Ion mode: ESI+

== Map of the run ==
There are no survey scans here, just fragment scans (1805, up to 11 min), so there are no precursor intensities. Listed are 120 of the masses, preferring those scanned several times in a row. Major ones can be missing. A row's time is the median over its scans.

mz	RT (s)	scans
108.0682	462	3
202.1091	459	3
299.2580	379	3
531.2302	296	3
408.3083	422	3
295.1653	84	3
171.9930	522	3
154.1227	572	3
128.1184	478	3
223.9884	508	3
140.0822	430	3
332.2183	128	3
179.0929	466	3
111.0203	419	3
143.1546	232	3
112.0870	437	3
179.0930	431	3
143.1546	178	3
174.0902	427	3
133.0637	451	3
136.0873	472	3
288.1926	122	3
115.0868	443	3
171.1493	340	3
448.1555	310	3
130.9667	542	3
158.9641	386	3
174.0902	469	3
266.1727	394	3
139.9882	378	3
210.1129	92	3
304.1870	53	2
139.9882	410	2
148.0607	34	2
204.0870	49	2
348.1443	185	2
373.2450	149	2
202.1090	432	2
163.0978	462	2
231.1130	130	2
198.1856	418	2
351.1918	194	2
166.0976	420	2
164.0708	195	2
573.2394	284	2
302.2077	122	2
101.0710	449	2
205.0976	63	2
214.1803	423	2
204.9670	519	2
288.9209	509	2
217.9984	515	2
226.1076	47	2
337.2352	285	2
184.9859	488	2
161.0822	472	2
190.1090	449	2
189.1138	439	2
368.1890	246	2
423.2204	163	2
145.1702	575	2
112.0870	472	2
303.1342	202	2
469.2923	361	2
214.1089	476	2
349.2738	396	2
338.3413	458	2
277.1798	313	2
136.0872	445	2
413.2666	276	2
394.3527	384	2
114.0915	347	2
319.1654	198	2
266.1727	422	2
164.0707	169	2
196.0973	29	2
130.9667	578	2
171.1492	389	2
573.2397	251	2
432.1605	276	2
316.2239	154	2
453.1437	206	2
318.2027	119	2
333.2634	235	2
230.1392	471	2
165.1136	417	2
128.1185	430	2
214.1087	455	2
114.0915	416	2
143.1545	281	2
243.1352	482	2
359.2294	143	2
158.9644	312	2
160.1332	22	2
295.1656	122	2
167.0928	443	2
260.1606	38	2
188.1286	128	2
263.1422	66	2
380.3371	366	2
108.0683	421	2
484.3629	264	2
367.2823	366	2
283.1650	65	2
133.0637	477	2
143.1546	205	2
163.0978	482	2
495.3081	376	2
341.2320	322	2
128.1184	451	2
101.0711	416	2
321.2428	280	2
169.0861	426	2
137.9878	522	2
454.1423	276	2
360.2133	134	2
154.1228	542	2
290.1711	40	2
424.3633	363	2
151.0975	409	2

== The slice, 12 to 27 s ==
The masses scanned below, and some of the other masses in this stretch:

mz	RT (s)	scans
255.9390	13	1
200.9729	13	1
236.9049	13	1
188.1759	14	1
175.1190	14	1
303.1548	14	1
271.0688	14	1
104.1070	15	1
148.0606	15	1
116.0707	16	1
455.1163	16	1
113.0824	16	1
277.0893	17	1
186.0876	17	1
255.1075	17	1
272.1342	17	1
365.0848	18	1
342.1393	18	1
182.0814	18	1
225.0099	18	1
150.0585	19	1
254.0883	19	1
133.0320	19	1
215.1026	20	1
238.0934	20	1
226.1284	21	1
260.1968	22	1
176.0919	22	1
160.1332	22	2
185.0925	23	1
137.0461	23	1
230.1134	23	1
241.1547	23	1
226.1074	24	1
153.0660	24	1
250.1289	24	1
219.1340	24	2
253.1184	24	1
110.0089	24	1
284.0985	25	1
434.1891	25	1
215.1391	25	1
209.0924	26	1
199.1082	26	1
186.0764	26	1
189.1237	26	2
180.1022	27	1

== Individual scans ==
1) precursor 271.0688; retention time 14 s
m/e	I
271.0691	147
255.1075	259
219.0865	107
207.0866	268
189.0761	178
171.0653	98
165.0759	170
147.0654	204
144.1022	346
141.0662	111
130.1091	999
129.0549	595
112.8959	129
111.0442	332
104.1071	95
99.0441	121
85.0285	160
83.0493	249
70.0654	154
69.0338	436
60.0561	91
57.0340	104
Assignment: By mass alone: 165.0759 C6H13O5+, 147.0654 C6H11O4+, 141.0662 C6H9N2O2+, 129.0549 C6H9O3+, 111.0442 C6H7O2+, 104.1071 C5H14NO+, 99.0441 C5H7O2+, 85.0285 C4H5O2+, 83.0493 C5H7O+, 70.0654 C4H8N+, 69.0338 C4H5O+, 57.0340 C3H5O+. Commonly read as 70.0654 (proline immonium), though other structures fit.

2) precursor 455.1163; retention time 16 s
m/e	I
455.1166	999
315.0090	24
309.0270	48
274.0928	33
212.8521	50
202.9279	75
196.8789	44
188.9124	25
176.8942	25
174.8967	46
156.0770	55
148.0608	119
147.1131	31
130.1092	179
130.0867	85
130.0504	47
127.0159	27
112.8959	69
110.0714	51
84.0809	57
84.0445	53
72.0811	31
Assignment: By mass alone: 156.0770 C6H10N3O2+, 148.0608 C5H10NO4+, 147.1131 C6H15N2O2+, 130.0867 C6H12NO2+, 130.0504 C5H8NO3+, 110.0714 C5H8N3+, 84.0809 C5H10N+, 84.0445 C4H6NO+, 72.0811 C4H10N+. Commonly read as 110.0714 (histidine immonium), 84.0809 (lysine or pipecolate immonium), 84.0445 (glutamate or glutamine fragment), though other structures fit.

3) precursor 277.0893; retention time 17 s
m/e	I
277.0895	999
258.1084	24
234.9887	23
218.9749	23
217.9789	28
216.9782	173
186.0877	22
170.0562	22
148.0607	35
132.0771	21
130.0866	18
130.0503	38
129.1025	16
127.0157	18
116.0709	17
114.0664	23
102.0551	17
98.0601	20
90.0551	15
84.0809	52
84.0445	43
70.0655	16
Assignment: By mass alone: 170.0562 C6H8N3O3+, 148.0607 C5H10NO4+, 130.0866 C6H12NO2+, 130.0503 C5H8NO3+, 129.1025 C6H13N2O+, 116.0709 C5H10NO2+, 114.0664 C4H8N3O+, 102.0551 C4H8NO2+, 98.0601 C5H8NO+, 90.0551 C3H8NO2+, 84.0809 C5H10N+, 84.0445 C4H6NO+, 70.0655 C4H8N+. Commonly read as 84.0809 (lysine or pipecolate immonium), 84.0445 (glutamate or glutamine fragment), though other structures fit.

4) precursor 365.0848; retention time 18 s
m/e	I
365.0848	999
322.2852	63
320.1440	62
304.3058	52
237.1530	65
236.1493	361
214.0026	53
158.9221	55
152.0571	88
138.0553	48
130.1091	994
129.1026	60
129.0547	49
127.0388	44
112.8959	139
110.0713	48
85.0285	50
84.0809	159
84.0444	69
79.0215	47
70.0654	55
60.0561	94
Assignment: By mass alone: 129.1026 C6H13N2O+, 84.0809 C5H10N+, 84.0444 C4H6NO+, 70.0654 C4H8N+. Commonly read as 84.0809 (lysine or pipecolate immonium), though other structures fit.

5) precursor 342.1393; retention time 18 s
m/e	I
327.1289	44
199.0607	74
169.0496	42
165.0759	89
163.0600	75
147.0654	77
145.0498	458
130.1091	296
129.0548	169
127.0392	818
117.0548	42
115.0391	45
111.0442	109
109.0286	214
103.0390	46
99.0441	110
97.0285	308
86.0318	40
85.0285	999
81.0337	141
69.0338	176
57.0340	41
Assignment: C12H24NO10+; most likely C12H20O10 as [M+NH4]+. No structure assigned. Estimated probability 0.94.
Peak assignments:
- 57.0340 = C3H5O+
- 69.0338 = C4H5O+
- 81.0337 = C5H5O+
- 85.0285 = C4H5O2+
- 97.0285 = C5H5O2+
- 99.0441 = C5H7O2+
- 103.0390 = C4H7O3+
- 109.0286 = C6H5O2+
- 111.0442 = C6H7O2+
- 115.0391 = C5H7O3+
- 117.0548 = C5H9O3+
- 127.0392 = C6H7O3+
- 129.0548 = C6H9O3+
- 145.0498 = C6H9O4+
- 147.0654 = C6H11O4+
- 163.0600 = C6H11O5+
- 165.0759 = C6H13O5+
- 169.0496 = C8H9O4+
- 199.0607 = C9H11O5+
Candidates for C12H20O10 [M+NH4]+, with the chance of each:
- bis-fructose 2',1:2,1'-dianhydride, OCC1OC2(COC3(CO2)OC(CO)C(O)C3O)C(O)C1O: 0.11
- OCC1OC(O)C(O)C(O)C1OC1OC2COC(C2O)C1O: 0.10
- OCC1OC2OCC3(OCC(O)C(O)C3O)OC2C(O)C1O: 0.10
- OCC1OC2OC3C(OC(CO)C(O)C3O)OC2C(O)C1O: 0.10
- OCC1OC2OCC3(OC(CO)C(O)C3O)OC2C(O)C1O: 0.09
- not listed: 0.50

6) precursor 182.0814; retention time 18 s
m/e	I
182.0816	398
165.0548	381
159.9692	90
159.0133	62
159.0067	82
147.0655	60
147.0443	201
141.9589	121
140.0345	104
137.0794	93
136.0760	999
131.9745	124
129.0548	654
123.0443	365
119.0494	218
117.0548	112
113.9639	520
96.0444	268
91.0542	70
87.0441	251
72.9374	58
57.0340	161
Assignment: Tentatively Tyrosine, NC(Cc1ccc(O)cc1)C(=O)O (C9H11NO3, [M+H]+). Estimated probability 0.65.
Peak assignments:
- 57.0340 = C3H5O+
- 87.0441 = C4H7O2+
- 91.0542 = C7H7+
- 96.0444 = C5H6NO+
- 117.0548 = C5H9O3+
- 119.0494 = C8H7O+
- 123.0443 = C7H7O2+
- 129.0548 = C6H9O3+
- 136.0760 = C8H10NO+
- 140.0345 = C6H6NO3+
- 147.0443 = C9H7O2+
- 165.0548 = C9H9O3+
- 182.0816 = precursor
Candidates for C9H11NO3 [M+H]+, with the chance of each:
- Tyrosine, NC(Cc1ccc(O)cc1)C(=O)O: 0.65
- not listed: 0.35

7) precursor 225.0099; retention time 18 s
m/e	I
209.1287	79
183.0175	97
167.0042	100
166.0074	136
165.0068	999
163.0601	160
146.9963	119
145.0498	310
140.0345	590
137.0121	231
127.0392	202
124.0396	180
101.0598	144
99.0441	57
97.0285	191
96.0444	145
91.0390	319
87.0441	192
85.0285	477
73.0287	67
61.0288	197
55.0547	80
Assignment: Tentative formulas, best first: C7H10KN2O2S+, score 0.38.

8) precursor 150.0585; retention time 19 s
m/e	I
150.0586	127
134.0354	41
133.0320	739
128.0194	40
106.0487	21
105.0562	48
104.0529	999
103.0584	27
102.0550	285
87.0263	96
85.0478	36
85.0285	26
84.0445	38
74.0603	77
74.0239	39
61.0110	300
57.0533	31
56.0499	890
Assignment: Level 2: Methionine | C5H11NO2S | [M+H]+ | CSCCC(N)C(=O)O. (Organic acids and derivatives / Carboxylic acids and derivatives).
Peak assignments:
- 56.0499 = C3H6N+
- 61.0110 = C2H5S+
- 74.0239 = C2H4NO2+
- 74.0603 = C3H8NO+
- 84.0445 = C4H6NO+
- 85.0285 = C4H5O2+
- 87.0263 = C4H7S+
- 102.0550 = C4H8NO2+
- 104.0529 = C4H10NS+
- 133.0320 = C5H9O2S+
- 150.0586 = precursor

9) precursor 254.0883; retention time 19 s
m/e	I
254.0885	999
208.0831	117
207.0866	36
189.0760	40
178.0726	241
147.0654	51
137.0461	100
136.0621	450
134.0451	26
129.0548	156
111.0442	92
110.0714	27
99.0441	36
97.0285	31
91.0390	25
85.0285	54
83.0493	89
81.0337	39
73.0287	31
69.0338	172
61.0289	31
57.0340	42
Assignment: The ion is C9H12N5O4+. Estimated probability 1.00. Class: Imidazopyrimidines.
Peak assignments:
- 57.0340 = C3H5O+
- 61.0289 = C2H5O2+
- 69.0338 = C4H5O+
- 73.0287 = C3H5O2+
- 81.0337 = C5H5O+
- 83.0493 = C5H7O+
- 85.0285 = C4H5O2+
- 91.0390 = C3H7O3+
- 97.0285 = C5H5O2+
- 99.0441 = C5H7O2+
- 110.0714 = C5H8N3+
- 111.0442 = C6H7O2+
- 129.0548 = C6H9O3+
- 134.0451 = C4H8NO4+
- 136.0621 = C5H6N5+
- 137.0461 = C5H5N4O+
- 178.0726 = C7H8N5O+
- 208.0831 = C8H10N5O2+
- 254.0885 = precursor

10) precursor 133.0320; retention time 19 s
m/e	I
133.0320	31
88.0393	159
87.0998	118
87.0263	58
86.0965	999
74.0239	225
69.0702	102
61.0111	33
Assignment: Appears at about the same time as scan 8, and together they fit one molecule, C5H11NO2S, as [M+H]+ there and [M+H-NH3]+ here. Going by this scan only: By mass alone: 69.0702 C5H9+.

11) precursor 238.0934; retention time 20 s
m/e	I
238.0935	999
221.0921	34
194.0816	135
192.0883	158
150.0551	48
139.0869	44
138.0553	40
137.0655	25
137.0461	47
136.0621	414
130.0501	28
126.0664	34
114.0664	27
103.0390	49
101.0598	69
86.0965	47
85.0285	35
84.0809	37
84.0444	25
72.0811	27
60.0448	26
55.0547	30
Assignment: Tentatively Deoxyeritadenine, Nc1ncnc2c1ncn2CCC(O)C(=O)O (C9H11N5O3, [M+H]+). Estimated probability 0.67. Class: Imidazopyrimidines.
Peak assignments:
- 55.0547 = C4H7+
- 60.0448 = C2H6NO+
- 84.0444 = C4H6NO+
- 84.0809 = C5H10N+
- 85.0285 = C4H5O2+
- 101.0598 = C5H9O2+
- 103.0390 = C4H7O3+
- 114.0664 = C4H8N3O+
- 126.0664 = C5H8N3O+
- 130.0501 = C5H8NO3+
- 136.0621 = C5H6N5+
- 137.0461 = C5H5N4O+
- 138.0553 = C7H8NO2+
- 139.0869 = C7H11N2O+
- 192.0883 = C8H10N5O+
- 238.0935 = precursor
Candidates for C9H11N5O3 [M+H]+, with the chance of each:
- Deoxyeritadenine, Nc1ncnc2c1ncn2CCC(O)C(=O)O: 0.67
- 5-(6-aminopurin-9-yl)oxolane-2,3-diol, Nc1ncnc2c1ncn2C1CC(O)C(O)O1: 0.04
- 2-[(6-aminopurin-9-yl)methoxy]ethyl formate, Nc1ncnc2c1ncn2COCCOC=O: 0.03
- not listed: 0.26

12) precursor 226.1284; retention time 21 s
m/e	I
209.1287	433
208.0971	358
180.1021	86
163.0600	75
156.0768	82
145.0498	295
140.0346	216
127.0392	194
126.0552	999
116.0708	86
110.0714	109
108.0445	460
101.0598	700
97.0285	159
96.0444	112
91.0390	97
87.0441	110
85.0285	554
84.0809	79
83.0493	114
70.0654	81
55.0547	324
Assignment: The ion is C8H20NO6+. Estimated probability 0.98. Class: Organooxygen compounds.
Peak assignments:
- 55.0547 = C4H7+
- 83.0493 = C5H7O+
- 85.0285 = C4H5O2+
- 87.0441 = C4H7O2+
- 91.0390 = C3H7O3+
- 97.0285 = C5H5O2+
- 101.0598 = C5H9O2+
- 127.0392 = C6H7O3+
- 145.0498 = C6H9O4+
- 163.0600 = C6H11O5+

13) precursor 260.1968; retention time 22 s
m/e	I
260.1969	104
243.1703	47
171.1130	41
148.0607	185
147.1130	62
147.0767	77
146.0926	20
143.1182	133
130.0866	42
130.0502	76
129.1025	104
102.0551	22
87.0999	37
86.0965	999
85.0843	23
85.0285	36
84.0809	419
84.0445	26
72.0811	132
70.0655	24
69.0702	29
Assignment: C12H26N3O3+; most likely C12H25N3O3 as [M+H]+. No structure assigned. Estimated probability 0.98. Class: Carboxylic acids and derivatives.
Peak assignments:
- 72.0811 = C4H10N+
- 84.0809 = C5H10N+
- 86.0965 = C5H12N+
- 129.1025 = C6H13N2O+
- 130.0502 = C5H8NO3+
- 130.0866 = C6H12NO2+
- 143.1182 = C7H15N2O+
- 147.0767 = C5H11N2O3+
- 147.1130 = C6H15N2O2+
- 171.1130 = C8H15N2O2+
- 243.1703 = C12H23N2O3+
- 260.1969 = precursor
Candidates for C12H25N3O3 [M+H]+, with the chance of each:
- isoleucyl-lysine, CCC(C)C(N)C(=O)NC(CCCCN)C(=O)O: 0.17
- leucyllysine, CC(C)CC(N)C(=O)NC(CCCCN)C(=O)O: 0.10
- H-Lys-Leu-OH, CC(C)CC(NC(=O)C(N)CCCCN)C(=O)O: 0.04
- Lysyl-Isoleucine, CCC(C)C(NC(=O)C(N)CCCCN)C(=O)O: 0.04
- not listed: 0.65

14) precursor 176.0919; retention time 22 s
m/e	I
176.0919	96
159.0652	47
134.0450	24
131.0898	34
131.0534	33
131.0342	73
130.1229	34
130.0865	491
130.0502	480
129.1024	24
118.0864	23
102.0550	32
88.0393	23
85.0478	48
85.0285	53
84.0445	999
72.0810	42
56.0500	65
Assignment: Likely Poly(gamma-ethyl L-glutamate), CCOC(=O)CCC(N)C(=O)O (C7H13NO4, [M+H]+). Estimated probability 0.76. Class: Carboxylic acids and derivatives.
Peak assignments:
- 56.0500 = C3H6N+
- 72.0810 = C4H10N+
- 84.0445 = C4H6NO+
- 85.0285 = C4H5O2+
- 130.0502 = C5H8NO3+
- 130.0865 = C6H12NO2+
- 131.0342 = C5H7O4+
- 159.0652 = C7H11O4+
- 176.0919 = precursor
Candidates for C7H13NO4 [M+H]+, with the chance of each:
- Poly(gamma-ethyl L-glutamate), CCOC(=O)CCC(N)C(=O)O: 0.76
- not listed: 0.24

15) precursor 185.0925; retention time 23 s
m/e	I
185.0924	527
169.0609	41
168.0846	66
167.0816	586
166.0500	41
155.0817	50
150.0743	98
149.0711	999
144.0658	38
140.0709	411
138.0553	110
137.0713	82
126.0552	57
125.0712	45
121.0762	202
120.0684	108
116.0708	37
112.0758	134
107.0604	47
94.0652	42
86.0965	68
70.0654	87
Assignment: C8H13N2O3+; most likely C8H12N2O3 as [M+H]+. No structure assigned. Estimated probability 0.82.
Peak assignments:
- 70.0654 = C4H8N+
- 86.0965 = C5H12N+
- 94.0652 = C6H8N+
- 107.0604 = C6H7N2+
- 112.0758 = C6H10NO+
- 120.0684 = C7H8N2+•
- 121.0762 = C7H9N2+
- 125.0712 = C6H9N2O+
- 126.0552 = C6H8NO2+
- 137.0713 = C7H9N2O+
- 138.0553 = C7H8NO2+
- 140.0709 = C7H10NO2+
- 149.0711 = C8H9N2O+
- 155.0817 = C7H11N2O2+
- 167.0816 = C8H11N2O2+
- 169.0609 = C7H9N2O3+
- 185.0924 = precursor

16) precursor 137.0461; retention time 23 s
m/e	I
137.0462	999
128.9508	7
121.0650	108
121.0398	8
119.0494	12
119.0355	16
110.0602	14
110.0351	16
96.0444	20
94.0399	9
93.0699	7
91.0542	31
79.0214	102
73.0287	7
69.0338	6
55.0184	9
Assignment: The ion is C5H5N4O+. Possibly formed in the source.

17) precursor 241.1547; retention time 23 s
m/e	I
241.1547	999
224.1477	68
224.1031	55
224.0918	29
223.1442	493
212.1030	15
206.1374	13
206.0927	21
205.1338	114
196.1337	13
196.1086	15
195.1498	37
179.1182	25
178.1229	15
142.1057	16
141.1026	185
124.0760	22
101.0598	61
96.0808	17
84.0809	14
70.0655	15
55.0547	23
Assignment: The ion is C12H21N2O3+. Estimated probability 0.99.
Peak assignments:
- 55.0547 = C4H7+
- 101.0598 = C5H9O2+
- 124.0760 = C7H10NO+
- 141.1026 = C7H13N2O+
- 179.1182 = C10H15N2O+
- 195.1498 = C11H19N2O+
- 205.1338 = C12H17N2O+
- 223.1442 = C12H19N2O2+
- 241.1547 = precursor
Candidates for C12H20N2O3 [M+H]+, with the chance of each:
- O=C(O)CCCCN1CCCC2C(=O)NCC21: 0.18
- not listed: 0.82

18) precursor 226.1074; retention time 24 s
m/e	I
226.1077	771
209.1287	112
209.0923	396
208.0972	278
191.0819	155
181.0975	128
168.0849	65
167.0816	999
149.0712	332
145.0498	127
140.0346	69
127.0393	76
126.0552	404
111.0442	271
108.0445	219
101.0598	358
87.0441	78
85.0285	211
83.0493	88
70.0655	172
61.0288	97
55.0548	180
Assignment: Best ion formula, uncertain: C11H16NO4+. Estimated probability 0.80.
Peak assignments:
- 55.0548 = C4H7+
- 61.0288 = C2H5O2+
- 70.0655 = C4H8N+
- 83.0493 = C5H7O+
- 85.0285 = C4H5O2+
- 87.0441 = C4H7O2+
- 101.0598 = C5H9O2+
- 108.0445 = C6H6NO+
- 111.0442 = C6H7O2+
- 126.0552 = C6H8NO2+
- 127.0393 = C6H7O3+
- 140.0346 = C6H6NO3+
- 145.0498 = C6H9O4+
- 208.0972 = C11H14NO3+
- 226.1077 = precursor

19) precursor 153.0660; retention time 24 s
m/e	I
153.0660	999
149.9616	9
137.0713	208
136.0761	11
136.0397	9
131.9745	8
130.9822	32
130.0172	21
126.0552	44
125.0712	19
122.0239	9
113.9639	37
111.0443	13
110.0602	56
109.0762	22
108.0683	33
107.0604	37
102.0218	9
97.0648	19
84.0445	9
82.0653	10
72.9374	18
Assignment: The ion is C7H9N2O2+.

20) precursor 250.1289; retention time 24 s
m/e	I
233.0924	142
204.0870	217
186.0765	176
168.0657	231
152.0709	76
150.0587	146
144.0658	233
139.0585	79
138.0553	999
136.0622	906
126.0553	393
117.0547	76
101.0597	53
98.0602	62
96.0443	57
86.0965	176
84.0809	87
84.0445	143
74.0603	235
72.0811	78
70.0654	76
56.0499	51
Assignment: C10H20NO6+; most likely C10H19NO6 as [M+H]+. No structure assigned. Estimated probability 0.79. Class: Organooxygen compounds.
Peak assignments:
- 56.0499 = C3H6N+
- 70.0654 = C4H8N+
- 72.0811 = C4H10N+
- 74.0603 = C3H8NO+
- 84.0445 = C4H6NO+
- 84.0809 = C5H10N+
- 86.0965 = C5H12N+
- 96.0443 = C5H6NO+
- 98.0602 = C5H8NO+
- 101.0597 = C5H9O2+
- 117.0547 = C5H9O3+
- 126.0553 = C6H8NO2+
- 138.0553 = C7H8NO2+
- 144.0658 = C6H10NO3+
- 152.0709 = C8H10NO2+
- 168.0657 = C8H10NO3+
- 186.0765 = C8H12NO4+
- 204.0870 = C8H14NO5+
Candidates for C10H19NO6 [M+H]+, with the chance of each:
- CCOC1OC(CO)C(O)C(O)C1NC(C)=O: 0.17
- not listed: 0.83

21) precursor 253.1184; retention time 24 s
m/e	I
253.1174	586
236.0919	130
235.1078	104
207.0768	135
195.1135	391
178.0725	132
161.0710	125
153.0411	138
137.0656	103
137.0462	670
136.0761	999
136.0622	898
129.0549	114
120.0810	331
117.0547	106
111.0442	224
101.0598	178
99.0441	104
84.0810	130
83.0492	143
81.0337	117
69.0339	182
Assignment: C12H17N2O4+; most likely C12H16N2O4 as [M+H]+. No structure assigned. Estimated probability 0.82.
Peak assignments:
- 69.0339 = C4H5O+
- 81.0337 = C5H5O+
- 83.0492 = C5H7O+
- 84.0810 = C5H10N+
- 99.0441 = C5H7O2+
- 101.0598 = C5H9O2+
- 111.0442 = C6H7O2+
- 117.0547 = C5H9O3+
- 120.0810 = C8H10N+
- 129.0549 = C6H9O3+
- 136.0761 = C8H10NO+
- 161.0710 = C9H9N2O+
- 195.1135 = C10H15N2O2+
- 207.0768 = C10H11N2O3+
- 235.1078 = C12H15N2O3+
- 236.0919 = C12H14NO4+
- 253.1174 = precursor

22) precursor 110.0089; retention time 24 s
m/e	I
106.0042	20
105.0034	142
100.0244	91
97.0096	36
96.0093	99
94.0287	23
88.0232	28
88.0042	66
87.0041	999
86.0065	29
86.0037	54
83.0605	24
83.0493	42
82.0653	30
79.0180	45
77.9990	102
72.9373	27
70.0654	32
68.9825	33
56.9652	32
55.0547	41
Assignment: Probably not a sample metabolite as such: magnesium adduct ion, MgC3H4NO2+. Estimated probability 0.94.

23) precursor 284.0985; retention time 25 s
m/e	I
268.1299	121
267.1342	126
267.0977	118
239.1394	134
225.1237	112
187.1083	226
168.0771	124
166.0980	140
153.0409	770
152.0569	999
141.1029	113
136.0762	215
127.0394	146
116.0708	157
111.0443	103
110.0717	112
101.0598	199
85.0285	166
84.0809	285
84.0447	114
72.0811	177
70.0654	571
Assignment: C10H14N5O5+; most likely C10H13N5O5 as [M+H]+. No structure assigned. Estimated probability 0.94.
Peak assignments:
- 70.0654 = C4H8N+
- 72.0811 = C4H10N+
- 84.0447 = C4H6NO+
- 84.0809 = C5H10N+
- 85.0285 = C4H5O2+
- 101.0598 = C5H9O2+
- 110.0717 = C5H8N3+
- 111.0443 = C6H7O2+
- 116.0708 = C5H10NO2+
- 127.0394 = C6H7O3+
- 136.0762 = C8H10NO+
- 141.1029 = C7H13N2O+
- 152.0569 = C5H6N5O+
- 153.0409 = C5H5N4O2+
- 166.0980 = C8H12N3O+
- 168.0771 = C7H10N3O2+
Candidates for C10H13N5O5 [M+H]+, with the chance of each:
- Guanosine, Nc1nc2c(ncn2C2OC(CO)C(O)C2O)c(=O)[nH]1: 0.08
- O=c1[nH]c(NC2OCC(O)C(O)C2O)nc2nc[nH]c12: 0.04
- not listed: 0.88

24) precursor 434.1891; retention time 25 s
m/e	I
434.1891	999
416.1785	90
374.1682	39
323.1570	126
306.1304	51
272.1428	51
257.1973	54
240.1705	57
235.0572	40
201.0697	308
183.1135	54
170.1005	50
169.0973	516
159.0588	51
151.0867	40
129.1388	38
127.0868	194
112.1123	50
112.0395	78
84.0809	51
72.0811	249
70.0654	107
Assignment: C17H32N5O4S2+; most likely C17H31N5O4S2 as [M+H]+. No structure assigned. Estimated probability 0.87. Class: Carboxylic acids and derivatives.
Peak assignments:
- 70.0654 = C4H8N+
- 72.0811 = C4H10N+
- 84.0809 = C5H10N+
- 112.0395 = C5H6NO2+
- 112.1123 = C7H14N+
- 127.0868 = C6H11N2O+
- 129.1388 = C7H17N2+
- 151.0867 = C8H11N2O+
- 159.0588 = C6H11N2OS+
- 169.0973 = C8H13N2O2+
- 183.1135 = C9H15N2O2+
- 240.1705 = C12H22N3O2+
- 257.1973 = C12H25N4O2+
- 272.1428 = C12H22N3O2S+
- 306.1304 = C12H24N3O2S2+
- 323.1570 = C12H27N4O2S2+
- 374.1682 = C15H28N5O2S2+
- 416.1785 = C17H30N5O3S2+
- 434.1891 = precursor

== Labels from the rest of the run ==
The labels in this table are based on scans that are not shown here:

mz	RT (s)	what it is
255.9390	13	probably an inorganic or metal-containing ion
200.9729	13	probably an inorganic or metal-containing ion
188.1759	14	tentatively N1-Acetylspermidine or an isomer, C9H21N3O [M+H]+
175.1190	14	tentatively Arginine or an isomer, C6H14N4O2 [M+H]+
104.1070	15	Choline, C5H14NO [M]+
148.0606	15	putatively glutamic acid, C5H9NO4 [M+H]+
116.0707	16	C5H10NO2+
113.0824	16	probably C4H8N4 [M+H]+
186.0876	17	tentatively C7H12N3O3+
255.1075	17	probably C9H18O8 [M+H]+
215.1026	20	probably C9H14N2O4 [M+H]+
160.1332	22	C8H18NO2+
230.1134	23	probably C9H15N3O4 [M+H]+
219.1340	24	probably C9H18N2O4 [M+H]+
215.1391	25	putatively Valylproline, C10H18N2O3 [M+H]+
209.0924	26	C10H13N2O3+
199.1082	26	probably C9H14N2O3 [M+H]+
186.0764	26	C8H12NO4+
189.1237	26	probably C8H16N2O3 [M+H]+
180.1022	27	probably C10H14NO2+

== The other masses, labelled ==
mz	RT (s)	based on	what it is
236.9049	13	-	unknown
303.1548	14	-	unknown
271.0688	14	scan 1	unknown
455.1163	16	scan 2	unknown
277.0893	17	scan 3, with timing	probably [M+Na]+ of the molecule that gives 255.1075 (C9H18O8)
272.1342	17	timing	probably [M+NH4]+ of the molecule that gives 255.1075 (C9H18O8)
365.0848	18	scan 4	unknown
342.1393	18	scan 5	probably C12H20O10 [M+NH4]+
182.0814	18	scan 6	tentatively Tyrosine, C9H11NO3 [M+H]+
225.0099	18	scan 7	unknown
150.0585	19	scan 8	putatively Methionine, C5H11NO2S [M+H]+
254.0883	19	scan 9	C9H12N5O4+
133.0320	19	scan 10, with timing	probably [M+H-NH3]+ of the molecule that gives 150.0585 (putatively Methionine)
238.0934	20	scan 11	tentatively Deoxyeritadenine, C9H11N5O3 [M+H]+
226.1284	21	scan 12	C8H20NO6+
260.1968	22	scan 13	probably C12H25N3O3 [M+H]+
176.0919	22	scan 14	likely Poly(gamma-ethyl L-glutamate), C7H13NO4 [M+H]+
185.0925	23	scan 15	probably C8H12N2O3 [M+H]+
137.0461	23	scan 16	probably C5H5N4O+
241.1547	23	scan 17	C12H21N2O3+
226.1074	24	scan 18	tentatively C11H16NO4+
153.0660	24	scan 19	probably C7H9N2O2+
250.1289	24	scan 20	probably C10H19NO6 [M+H]+
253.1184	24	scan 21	probably C12H16N2O4 [M+H]+
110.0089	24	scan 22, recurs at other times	probably a magnesium adduct ion (perhaps background, or a peak's tail)
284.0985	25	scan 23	probably C10H13N5O5 [M+H]+
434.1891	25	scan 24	probably C17H31N5O4S2 [M+H]+

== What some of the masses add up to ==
- At 17 s, 3 masses probably come from one molecule, C9H18O8: 255.1075 [M+H]+, 277.0893 [M+Na]+ and 272.1342 [M+NH4]+.
- At 19 s, 2 masses probably come from one molecule, putatively Methionine (C5H11NO2S): 150.0585 [M+H]+ and 133.0320 [M+H-NH3]+.